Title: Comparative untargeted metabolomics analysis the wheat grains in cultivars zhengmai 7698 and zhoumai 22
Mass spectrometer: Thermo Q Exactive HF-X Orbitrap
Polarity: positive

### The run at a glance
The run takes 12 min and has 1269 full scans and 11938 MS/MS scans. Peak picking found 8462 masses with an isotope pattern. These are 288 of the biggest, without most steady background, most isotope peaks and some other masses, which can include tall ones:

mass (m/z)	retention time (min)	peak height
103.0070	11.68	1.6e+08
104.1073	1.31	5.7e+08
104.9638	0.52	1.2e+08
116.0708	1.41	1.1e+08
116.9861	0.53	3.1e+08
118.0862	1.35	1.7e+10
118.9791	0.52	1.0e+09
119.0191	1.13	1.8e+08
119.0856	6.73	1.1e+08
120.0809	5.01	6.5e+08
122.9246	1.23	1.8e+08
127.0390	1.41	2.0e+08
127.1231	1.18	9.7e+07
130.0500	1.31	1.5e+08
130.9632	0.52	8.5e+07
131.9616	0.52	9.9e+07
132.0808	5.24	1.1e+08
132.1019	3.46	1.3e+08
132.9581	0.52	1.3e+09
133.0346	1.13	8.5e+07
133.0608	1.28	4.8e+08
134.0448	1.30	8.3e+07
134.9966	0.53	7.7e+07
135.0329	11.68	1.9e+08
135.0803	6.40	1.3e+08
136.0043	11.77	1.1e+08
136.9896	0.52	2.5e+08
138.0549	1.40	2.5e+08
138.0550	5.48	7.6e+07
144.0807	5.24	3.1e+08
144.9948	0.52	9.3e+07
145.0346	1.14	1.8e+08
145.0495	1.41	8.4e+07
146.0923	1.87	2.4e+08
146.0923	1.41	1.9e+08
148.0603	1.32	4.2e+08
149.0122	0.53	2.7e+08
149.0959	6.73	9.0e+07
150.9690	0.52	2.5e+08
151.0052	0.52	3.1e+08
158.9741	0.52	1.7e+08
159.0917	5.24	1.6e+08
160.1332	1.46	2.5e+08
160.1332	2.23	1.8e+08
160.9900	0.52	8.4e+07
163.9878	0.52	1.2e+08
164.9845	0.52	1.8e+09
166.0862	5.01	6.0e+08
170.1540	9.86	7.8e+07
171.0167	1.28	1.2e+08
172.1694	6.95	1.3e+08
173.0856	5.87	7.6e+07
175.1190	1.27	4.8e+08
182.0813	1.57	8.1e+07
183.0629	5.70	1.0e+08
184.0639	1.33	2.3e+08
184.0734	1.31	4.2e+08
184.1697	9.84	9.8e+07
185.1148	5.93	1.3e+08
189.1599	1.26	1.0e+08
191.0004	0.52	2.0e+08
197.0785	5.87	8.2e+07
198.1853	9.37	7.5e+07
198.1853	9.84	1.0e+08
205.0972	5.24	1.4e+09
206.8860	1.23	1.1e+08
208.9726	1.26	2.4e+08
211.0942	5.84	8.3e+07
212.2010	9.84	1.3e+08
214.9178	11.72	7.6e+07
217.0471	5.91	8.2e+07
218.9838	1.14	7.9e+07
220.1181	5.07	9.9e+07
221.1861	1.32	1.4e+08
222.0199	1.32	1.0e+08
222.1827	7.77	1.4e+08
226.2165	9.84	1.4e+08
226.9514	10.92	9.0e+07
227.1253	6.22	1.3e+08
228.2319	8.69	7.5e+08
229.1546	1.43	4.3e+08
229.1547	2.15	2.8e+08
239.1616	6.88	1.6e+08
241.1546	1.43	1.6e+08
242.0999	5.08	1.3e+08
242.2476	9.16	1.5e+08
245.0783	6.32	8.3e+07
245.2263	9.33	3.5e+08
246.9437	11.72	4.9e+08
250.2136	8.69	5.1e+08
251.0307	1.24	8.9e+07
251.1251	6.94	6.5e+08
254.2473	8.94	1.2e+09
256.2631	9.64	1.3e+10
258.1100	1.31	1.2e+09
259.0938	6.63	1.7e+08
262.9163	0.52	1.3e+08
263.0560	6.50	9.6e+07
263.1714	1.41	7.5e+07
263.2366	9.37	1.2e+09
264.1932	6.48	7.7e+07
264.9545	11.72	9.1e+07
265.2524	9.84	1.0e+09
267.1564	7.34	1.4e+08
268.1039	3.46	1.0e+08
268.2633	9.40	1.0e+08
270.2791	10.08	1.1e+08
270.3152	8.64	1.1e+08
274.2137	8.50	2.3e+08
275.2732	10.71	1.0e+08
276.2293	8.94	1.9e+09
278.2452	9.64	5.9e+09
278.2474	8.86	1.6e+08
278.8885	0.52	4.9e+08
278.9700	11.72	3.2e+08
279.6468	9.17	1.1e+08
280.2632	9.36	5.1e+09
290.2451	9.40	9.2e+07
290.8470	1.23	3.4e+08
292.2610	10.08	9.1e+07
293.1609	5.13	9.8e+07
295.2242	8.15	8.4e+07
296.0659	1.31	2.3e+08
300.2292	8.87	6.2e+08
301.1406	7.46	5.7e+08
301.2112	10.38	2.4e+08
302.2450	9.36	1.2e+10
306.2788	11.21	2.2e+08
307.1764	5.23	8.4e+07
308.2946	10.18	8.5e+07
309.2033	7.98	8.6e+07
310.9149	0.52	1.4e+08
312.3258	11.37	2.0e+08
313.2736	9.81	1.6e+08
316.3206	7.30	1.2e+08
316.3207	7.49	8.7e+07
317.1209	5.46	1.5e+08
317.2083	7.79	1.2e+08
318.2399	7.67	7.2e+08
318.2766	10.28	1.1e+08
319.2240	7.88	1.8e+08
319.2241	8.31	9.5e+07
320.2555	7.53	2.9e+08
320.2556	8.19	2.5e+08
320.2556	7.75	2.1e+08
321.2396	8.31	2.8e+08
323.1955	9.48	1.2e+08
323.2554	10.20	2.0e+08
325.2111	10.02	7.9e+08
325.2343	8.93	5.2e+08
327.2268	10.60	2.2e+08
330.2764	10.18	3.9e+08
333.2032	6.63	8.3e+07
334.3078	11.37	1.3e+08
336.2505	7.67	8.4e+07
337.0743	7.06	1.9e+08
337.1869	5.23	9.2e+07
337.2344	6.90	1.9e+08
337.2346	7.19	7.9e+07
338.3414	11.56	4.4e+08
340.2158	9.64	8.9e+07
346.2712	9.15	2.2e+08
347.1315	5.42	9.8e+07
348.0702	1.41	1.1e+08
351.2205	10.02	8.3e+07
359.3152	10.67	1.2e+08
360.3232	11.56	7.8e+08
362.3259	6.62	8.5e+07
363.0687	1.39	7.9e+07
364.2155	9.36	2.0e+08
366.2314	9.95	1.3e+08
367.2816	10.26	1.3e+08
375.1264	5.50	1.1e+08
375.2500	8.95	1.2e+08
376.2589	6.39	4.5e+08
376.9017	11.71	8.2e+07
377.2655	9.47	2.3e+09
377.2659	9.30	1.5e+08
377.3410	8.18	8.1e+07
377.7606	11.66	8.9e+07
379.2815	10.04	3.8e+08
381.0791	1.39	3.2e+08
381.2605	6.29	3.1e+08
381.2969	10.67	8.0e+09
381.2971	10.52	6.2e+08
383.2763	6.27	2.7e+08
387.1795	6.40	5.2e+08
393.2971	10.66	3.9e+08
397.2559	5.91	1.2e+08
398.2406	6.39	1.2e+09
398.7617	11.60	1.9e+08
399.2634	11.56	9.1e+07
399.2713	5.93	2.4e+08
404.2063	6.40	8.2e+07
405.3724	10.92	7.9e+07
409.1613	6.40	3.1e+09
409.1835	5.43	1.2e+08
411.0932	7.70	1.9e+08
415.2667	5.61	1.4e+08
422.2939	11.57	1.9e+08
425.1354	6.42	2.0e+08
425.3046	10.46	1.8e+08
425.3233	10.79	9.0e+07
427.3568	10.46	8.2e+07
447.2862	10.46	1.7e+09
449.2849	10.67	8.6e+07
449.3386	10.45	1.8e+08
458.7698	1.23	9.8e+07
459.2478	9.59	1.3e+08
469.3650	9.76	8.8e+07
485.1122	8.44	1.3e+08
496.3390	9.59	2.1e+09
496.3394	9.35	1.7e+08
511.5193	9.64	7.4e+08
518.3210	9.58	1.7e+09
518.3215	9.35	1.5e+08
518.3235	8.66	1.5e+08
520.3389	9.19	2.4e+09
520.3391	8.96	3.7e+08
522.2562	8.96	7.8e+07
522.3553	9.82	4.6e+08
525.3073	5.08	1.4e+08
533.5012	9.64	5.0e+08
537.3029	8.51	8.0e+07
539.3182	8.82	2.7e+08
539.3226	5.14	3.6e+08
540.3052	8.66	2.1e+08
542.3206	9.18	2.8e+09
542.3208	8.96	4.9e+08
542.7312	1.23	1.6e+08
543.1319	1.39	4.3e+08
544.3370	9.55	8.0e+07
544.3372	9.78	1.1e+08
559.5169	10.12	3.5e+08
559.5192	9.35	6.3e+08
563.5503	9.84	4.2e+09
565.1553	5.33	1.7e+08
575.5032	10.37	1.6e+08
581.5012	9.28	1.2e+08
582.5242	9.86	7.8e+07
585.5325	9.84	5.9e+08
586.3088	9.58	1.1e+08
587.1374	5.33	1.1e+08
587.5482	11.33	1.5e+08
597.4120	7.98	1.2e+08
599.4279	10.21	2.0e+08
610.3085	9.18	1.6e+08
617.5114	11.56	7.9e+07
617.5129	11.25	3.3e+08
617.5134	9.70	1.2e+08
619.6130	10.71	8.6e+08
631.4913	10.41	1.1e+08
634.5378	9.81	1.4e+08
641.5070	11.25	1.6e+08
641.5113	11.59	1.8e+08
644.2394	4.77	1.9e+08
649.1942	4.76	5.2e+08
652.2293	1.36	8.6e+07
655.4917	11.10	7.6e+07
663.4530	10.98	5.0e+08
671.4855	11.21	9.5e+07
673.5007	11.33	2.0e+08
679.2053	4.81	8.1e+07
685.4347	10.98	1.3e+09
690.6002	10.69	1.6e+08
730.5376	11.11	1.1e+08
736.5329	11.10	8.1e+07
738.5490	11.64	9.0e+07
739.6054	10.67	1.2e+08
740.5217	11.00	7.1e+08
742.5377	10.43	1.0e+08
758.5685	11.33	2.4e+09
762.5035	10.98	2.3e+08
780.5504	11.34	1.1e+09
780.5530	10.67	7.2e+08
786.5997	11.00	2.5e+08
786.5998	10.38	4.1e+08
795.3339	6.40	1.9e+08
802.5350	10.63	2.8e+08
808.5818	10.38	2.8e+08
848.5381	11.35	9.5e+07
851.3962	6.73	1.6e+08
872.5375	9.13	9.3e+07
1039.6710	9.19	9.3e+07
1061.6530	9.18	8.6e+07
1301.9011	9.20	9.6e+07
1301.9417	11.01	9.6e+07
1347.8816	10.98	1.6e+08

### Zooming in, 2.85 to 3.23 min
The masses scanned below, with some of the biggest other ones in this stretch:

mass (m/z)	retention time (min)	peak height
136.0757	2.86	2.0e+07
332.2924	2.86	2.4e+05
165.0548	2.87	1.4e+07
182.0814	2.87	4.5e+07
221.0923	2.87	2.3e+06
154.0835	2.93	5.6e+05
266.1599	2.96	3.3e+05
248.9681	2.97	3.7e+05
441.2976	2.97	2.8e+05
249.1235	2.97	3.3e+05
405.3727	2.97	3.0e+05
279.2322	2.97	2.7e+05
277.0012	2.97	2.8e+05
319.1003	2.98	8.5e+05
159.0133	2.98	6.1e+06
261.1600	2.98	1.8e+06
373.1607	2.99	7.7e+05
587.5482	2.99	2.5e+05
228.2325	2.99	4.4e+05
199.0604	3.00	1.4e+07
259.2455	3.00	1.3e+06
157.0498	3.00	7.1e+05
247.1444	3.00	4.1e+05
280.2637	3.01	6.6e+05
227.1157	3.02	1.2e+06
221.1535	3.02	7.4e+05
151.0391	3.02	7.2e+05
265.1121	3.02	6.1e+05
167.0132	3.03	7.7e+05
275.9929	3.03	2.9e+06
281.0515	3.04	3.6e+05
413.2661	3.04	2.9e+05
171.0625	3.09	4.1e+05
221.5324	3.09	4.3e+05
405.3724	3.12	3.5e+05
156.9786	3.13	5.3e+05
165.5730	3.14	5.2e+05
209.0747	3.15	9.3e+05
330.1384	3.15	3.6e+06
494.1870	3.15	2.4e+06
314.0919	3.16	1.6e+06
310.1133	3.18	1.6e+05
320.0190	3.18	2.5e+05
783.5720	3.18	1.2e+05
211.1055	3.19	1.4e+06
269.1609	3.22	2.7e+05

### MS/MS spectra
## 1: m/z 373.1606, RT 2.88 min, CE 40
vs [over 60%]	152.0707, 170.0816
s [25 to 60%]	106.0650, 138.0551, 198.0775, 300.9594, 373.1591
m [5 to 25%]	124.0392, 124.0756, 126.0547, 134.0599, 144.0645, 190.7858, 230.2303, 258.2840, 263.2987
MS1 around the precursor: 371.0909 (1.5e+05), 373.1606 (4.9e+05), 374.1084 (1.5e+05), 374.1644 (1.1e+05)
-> Ion C16H25N2O8+, likely [M+H]+ of C16H24N2O8; structure open.
Ranked candidates for C16H24N2O8 [M+H]+:
- CC(=O)NC1C(OCc2cnc(C)c(O)c2CO)OC(CO)C(O)C1O: 48%
- CC(=O)NC1C(OCc2c(CO)cnc(C)c2O)OC(CO)C(O)C1O: 11%
- other: 41%
Assigned peaks:
- 106.0650 = C7H8N+
- 124.0392 = C6H6NO2+
- 124.0756 = C7H10NO+
- 126.0547 = C6H8NO2+
- 134.0599 = C8H8NO+
- 138.0551 = C7H8NO2+
- 152.0707 = C8H10NO2+
- 170.0816 = C8H12NO3+
- 198.0775 = C9H12NO4+
- 373.1591 = precursor

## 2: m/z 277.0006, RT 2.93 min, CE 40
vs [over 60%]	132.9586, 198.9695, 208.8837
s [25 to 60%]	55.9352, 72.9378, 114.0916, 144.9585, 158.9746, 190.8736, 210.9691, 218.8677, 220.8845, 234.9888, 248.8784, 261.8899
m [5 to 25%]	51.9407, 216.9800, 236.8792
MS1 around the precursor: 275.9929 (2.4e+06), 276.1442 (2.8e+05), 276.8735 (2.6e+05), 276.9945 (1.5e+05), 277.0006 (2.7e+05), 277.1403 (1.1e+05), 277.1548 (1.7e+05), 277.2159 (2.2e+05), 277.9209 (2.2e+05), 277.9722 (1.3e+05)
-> Reads as inorganic or metal-containing ion. The spectrum may be mixed.

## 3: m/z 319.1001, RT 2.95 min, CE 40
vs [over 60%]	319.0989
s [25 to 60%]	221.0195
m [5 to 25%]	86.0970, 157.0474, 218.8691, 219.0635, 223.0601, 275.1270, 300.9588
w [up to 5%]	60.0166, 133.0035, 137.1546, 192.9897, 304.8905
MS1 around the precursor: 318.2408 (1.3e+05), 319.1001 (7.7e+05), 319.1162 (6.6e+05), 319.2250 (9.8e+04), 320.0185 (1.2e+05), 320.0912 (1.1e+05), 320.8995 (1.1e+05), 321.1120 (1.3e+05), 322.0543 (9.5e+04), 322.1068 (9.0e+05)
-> Precursor loses C6H10O5 to 157.0474. Small ions: 86.0970 C5H12N+. Commonly read as 86.0970 (leucine or isoleucine immonium), though other structures fit.

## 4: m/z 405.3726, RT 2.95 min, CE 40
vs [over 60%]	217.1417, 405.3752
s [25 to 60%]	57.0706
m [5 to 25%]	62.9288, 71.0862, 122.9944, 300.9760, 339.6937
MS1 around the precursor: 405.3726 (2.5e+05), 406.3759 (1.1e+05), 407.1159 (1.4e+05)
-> Tentative composition C27H49O2+. A better scan would help confirm this. Much of the strong signal is not assigned to this ion.

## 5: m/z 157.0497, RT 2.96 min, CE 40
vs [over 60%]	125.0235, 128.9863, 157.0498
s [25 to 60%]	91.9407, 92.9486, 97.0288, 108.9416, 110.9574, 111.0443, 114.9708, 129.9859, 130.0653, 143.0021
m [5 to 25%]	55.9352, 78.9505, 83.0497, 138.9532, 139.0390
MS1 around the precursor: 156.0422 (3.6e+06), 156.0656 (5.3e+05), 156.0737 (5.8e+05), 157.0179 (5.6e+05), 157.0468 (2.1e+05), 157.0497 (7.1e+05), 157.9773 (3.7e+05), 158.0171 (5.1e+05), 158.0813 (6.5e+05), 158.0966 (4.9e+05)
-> Tentative composition C7H9O4+. A better scan would help confirm this. The spectrum may be mixed.

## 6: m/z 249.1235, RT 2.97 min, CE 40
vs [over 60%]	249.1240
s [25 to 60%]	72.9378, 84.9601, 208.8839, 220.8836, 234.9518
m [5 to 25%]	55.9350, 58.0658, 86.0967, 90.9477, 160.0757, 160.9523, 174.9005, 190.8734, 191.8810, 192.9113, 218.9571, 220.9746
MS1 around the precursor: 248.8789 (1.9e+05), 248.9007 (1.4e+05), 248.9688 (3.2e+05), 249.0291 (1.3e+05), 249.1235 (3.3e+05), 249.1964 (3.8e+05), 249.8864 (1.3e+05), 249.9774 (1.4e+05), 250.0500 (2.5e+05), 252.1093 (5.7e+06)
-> Reads as inorganic or metal-containing ion. The spectrum may be mixed.

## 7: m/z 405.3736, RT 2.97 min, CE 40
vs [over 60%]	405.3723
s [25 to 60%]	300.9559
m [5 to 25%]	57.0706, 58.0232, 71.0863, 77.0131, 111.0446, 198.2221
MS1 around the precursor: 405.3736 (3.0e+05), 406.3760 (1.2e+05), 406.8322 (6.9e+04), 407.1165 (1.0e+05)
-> Tentative composition C27H49O2+. A better scan would help confirm this.

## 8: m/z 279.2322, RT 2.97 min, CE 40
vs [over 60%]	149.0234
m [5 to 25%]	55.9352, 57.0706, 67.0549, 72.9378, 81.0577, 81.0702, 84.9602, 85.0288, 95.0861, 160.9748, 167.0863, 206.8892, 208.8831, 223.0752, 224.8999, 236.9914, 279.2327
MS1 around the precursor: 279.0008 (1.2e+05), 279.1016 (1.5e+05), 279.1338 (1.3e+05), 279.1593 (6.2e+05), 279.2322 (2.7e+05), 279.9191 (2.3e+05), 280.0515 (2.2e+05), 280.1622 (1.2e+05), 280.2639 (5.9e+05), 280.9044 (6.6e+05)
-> Tentative composition C18H31O2+. A better scan would help confirm this. Much of the strong signal is not assigned to this ion. The spectrum may be mixed.

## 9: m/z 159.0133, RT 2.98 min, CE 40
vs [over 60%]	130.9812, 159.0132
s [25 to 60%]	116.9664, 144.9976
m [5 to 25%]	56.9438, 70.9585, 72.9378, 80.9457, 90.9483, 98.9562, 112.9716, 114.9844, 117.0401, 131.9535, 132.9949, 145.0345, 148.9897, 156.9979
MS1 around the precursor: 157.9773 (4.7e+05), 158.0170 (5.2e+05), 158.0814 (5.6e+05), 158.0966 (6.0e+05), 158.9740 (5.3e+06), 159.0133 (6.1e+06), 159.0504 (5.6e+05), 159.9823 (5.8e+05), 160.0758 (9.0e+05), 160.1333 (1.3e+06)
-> Reads as inorganic or metal-containing ion. The spectrum may be mixed.

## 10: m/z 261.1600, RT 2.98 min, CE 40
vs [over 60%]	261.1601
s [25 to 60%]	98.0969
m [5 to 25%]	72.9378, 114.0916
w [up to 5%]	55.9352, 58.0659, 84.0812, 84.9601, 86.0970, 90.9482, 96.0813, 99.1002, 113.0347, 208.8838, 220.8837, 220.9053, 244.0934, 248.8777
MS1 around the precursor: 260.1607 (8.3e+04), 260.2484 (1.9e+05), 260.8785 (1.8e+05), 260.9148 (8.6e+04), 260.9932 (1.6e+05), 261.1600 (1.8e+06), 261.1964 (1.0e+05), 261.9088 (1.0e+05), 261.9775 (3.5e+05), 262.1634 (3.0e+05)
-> Tentative composition C15H21N2O2+. This spectrum alone may not be enough to confirm it.
Assigned peaks:
- 84.0812 = C5H10N+
- 86.0970 = C5H12N+
- 96.0813 = C6H10N+
- 98.0969 = C6H12N+
- 114.0916 = C6H12NO+
- 261.1601 = precursor

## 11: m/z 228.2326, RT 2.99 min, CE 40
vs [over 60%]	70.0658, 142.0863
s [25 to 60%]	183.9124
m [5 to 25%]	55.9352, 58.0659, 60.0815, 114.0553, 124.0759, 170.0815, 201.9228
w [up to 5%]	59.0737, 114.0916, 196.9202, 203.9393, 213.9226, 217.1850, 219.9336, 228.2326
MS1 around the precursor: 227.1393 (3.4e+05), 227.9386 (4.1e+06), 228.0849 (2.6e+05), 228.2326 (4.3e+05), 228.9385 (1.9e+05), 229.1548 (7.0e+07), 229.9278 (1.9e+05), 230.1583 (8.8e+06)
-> Small ions: 70.0658 C4H8N+, 60.0815 C3H10N+, 58.0659 C3H8N+. Commonly read as 70.0658 (proline immonium), though other structures fit. The spectrum may be mixed.

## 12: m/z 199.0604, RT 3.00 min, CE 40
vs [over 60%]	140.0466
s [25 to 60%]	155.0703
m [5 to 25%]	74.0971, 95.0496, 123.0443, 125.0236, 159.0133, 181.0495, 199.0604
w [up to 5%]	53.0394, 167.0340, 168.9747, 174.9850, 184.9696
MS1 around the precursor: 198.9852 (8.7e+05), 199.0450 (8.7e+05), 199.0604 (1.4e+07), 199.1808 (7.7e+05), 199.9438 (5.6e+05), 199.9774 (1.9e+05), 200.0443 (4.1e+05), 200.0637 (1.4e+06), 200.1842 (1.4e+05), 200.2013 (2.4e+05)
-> [M+H]+, C9H10O5, COc1cc(C(=O)O)cc(OC)c1O, Syringic acid [level 2].
Assigned peaks:
- 95.0496 = C6H7O+
- 123.0443 = C7H7O2+
- 125.0236 = C6H5O3+
- 140.0466 = C7H8O3+•
- 155.0703 = C8H11O3+
- 167.0340 = C8H7O4+
- 181.0495 = C9H9O4+
- 199.0604 = precursor

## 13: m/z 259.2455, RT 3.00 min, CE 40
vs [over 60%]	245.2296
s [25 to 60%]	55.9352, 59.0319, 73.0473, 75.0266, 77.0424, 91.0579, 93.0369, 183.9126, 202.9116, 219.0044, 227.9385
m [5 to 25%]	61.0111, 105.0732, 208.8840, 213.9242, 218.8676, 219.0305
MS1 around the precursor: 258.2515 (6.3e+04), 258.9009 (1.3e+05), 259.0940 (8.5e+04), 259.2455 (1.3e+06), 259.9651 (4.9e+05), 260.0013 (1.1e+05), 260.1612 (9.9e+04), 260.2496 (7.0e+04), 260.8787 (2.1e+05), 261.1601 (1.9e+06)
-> Unknown.

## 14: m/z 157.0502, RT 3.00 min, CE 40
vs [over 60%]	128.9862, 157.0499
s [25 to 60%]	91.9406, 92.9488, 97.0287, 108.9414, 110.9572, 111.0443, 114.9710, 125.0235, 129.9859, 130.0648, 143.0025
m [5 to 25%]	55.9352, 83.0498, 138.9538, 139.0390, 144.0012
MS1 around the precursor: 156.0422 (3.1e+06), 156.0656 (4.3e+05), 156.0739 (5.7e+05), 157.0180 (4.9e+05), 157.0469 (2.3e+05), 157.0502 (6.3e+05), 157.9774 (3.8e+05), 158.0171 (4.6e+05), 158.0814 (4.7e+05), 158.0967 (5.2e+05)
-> Tentative composition C7H9O4+. A better scan would help confirm this. The spectrum may be mixed.

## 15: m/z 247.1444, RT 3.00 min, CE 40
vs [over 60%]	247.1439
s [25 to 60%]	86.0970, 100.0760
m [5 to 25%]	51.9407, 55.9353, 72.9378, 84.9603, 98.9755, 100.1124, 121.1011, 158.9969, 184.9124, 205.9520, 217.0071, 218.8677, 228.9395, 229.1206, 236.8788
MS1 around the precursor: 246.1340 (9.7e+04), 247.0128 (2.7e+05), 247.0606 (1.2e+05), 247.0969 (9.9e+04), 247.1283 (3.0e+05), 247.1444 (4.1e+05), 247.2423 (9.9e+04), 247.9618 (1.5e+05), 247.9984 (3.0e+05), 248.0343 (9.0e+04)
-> Tentative formulas, best first: C14H19N2O2+ 0.25. Small ions: 121.1011 C9H13+, 100.1124 C6H14N+, 100.0760 C5H10NO+, 86.0970 C5H12N+. Commonly read as 86.0970 (leucine or isoleucine immonium), though other structures fit. The spectrum may be mixed.

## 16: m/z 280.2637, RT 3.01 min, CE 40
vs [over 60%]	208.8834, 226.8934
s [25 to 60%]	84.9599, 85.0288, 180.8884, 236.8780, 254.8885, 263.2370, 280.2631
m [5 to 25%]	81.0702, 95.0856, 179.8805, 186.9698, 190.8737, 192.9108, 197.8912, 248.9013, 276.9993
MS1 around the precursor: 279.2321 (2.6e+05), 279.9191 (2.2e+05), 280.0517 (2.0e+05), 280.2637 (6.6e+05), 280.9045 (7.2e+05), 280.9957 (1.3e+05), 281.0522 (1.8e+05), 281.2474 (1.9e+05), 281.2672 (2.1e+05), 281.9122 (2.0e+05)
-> Small ions: 95.0856 C7H11+, 81.0702 C6H9+. The spectrum may be mixed.

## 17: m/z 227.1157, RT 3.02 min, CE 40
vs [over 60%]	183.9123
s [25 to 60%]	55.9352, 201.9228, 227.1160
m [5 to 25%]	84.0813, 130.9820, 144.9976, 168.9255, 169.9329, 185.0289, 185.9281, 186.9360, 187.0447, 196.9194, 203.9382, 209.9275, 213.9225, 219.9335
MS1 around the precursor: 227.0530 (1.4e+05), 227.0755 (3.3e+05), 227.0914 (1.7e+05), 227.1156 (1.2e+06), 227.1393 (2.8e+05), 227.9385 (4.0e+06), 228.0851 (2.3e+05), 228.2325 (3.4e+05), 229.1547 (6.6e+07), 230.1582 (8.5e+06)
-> Composition C12H16N2NaO+; not identified further. Another ion of the same compound would help confirm this. Much of the strong signal is not assigned to this ion. The spectrum may be mixed.

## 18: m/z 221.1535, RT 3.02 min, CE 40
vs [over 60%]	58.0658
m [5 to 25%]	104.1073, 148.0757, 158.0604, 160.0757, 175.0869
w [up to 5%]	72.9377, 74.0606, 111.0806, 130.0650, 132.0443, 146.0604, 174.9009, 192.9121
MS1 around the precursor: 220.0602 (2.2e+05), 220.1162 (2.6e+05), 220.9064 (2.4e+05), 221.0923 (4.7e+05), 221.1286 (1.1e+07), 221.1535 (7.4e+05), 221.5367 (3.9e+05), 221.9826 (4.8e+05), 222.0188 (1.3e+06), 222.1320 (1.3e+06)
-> Tentative composition C14H21O2+. This spectrum alone may not be enough to confirm it. The spectrum may be mixed.

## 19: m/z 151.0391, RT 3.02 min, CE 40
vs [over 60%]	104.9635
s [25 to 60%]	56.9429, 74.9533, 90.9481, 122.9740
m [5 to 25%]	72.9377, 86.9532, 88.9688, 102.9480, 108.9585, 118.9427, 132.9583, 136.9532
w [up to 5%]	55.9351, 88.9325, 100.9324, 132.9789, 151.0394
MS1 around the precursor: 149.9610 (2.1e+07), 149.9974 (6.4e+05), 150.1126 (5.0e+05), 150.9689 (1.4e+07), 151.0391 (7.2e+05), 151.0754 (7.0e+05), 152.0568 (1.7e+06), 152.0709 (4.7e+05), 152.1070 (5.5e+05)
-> Reads as inorganic or metal-containing ion. The spectrum may be mixed.

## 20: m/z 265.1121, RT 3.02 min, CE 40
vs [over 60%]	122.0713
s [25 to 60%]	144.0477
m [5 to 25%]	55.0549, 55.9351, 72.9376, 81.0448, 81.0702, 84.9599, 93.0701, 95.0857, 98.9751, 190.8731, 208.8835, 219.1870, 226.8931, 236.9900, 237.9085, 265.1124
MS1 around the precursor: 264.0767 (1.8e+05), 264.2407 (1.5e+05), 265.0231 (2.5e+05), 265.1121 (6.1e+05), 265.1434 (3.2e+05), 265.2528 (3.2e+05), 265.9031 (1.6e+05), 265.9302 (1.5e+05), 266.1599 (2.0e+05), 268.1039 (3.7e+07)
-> Composition C12H17N4OS+; not identified further. Likely class: Diazines.
Assigned peaks:
- 55.0549 = C4H7+
- 81.0448 = C4H5N2+
- 81.0702 = C6H9+
- 93.0701 = C7H9+
- 95.0857 = C7H11+
- 122.0713 = C6H8N3+
- 144.0477 = C6H10NOS+
- 265.1124 = precursor

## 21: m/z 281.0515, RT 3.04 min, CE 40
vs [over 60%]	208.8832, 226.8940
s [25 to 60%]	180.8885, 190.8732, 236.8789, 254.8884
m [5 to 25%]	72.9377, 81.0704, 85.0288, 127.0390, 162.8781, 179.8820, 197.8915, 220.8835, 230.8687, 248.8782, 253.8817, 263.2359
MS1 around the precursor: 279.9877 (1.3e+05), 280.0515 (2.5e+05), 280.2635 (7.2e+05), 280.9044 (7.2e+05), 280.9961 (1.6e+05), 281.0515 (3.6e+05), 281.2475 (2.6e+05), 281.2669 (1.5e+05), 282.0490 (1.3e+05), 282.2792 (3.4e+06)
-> Reads as inorganic or metal-containing ion. The spectrum may be mixed.

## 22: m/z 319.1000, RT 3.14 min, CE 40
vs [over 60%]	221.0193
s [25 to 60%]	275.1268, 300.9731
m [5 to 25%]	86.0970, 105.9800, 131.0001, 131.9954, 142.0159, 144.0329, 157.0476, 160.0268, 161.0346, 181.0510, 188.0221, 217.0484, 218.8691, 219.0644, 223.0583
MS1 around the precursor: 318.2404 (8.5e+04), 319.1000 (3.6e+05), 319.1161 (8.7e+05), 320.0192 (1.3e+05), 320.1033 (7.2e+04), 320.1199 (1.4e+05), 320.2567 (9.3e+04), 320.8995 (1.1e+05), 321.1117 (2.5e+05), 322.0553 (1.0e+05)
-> Small ions: 86.0970 C5H12N+. Commonly read as 86.0970 (leucine or isoleucine immonium), though other structures fit. The spectrum may be mixed.

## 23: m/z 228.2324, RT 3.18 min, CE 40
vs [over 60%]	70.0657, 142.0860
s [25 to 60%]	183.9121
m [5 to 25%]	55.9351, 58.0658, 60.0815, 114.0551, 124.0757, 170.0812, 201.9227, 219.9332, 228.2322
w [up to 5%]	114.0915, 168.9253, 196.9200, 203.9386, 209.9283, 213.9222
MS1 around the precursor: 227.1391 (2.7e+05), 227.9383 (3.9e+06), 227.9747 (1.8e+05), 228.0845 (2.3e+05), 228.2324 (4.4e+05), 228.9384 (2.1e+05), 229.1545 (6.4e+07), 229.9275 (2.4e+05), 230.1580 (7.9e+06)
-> Small ions: 70.0657 C4H8N+, 60.0815 C3H10N+, 58.0658 C3H8N+. Commonly read as 70.0657 (proline immonium), though other structures fit. The spectrum may be mixed.

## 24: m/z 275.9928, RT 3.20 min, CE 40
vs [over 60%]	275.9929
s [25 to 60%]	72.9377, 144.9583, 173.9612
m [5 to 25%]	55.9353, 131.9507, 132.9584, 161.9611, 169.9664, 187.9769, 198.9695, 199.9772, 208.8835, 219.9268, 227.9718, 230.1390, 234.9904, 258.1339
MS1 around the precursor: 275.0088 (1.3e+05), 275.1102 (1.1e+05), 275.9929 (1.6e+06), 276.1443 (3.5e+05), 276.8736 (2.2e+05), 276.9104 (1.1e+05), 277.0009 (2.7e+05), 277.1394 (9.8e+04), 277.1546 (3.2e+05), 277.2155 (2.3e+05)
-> Reads as inorganic or metal-containing ion.

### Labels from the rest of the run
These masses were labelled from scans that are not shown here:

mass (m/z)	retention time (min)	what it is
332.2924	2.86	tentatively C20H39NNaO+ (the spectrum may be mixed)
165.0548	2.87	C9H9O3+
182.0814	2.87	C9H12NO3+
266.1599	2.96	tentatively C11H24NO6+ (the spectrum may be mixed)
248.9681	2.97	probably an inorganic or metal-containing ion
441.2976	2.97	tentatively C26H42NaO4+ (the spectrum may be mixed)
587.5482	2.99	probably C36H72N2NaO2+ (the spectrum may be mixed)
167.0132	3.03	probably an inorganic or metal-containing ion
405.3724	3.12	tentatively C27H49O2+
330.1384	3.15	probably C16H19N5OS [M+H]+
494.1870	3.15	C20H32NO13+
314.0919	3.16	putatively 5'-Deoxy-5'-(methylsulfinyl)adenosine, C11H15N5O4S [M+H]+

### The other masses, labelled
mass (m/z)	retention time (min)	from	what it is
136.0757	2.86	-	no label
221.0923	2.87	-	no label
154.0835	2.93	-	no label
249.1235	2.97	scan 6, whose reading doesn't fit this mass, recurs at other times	no label (perhaps background, or a peak's tail)
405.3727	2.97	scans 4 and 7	tentatively C27H49O2+ (the spectrum may be mixed)
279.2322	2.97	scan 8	tentatively C18H31O2+ (the spectrum may be mixed)
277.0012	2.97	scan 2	probably an inorganic or metal-containing ion
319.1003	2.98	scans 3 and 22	no label
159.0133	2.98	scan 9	probably an inorganic or metal-containing ion
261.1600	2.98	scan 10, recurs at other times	tentatively C15H21N2O2+ (perhaps background, or a peak's tail)
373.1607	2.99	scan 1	probably C16H24N2O8 [M+H]+
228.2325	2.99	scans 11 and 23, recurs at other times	no label (perhaps background, or a peak's tail)
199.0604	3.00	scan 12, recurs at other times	putatively Syringic acid, C9H10O5 [M+H]+ (perhaps background, or a peak's tail)
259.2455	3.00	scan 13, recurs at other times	no label (perhaps background, or a peak's tail)
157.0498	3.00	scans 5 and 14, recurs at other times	tentatively C7H9O4+ (the spectrum may be mixed) (perhaps background, or a peak's tail)
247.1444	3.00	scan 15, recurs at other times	no label (perhaps background, or a peak's tail)
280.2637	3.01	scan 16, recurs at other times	no label (perhaps background, or a peak's tail)
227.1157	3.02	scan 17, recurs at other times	probably C12H16N2NaO+ (the spectrum may be mixed) (perhaps background, or a peak's tail)
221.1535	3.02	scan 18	tentatively C14H21O2+ (the spectrum may be mixed)
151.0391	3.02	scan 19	probably an inorganic or metal-containing ion
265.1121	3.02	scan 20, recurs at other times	C12H17N4OS+ (perhaps background, or a peak's tail)
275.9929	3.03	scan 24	probably an inorganic or metal-containing ion
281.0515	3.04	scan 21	probably an inorganic or metal-containing ion
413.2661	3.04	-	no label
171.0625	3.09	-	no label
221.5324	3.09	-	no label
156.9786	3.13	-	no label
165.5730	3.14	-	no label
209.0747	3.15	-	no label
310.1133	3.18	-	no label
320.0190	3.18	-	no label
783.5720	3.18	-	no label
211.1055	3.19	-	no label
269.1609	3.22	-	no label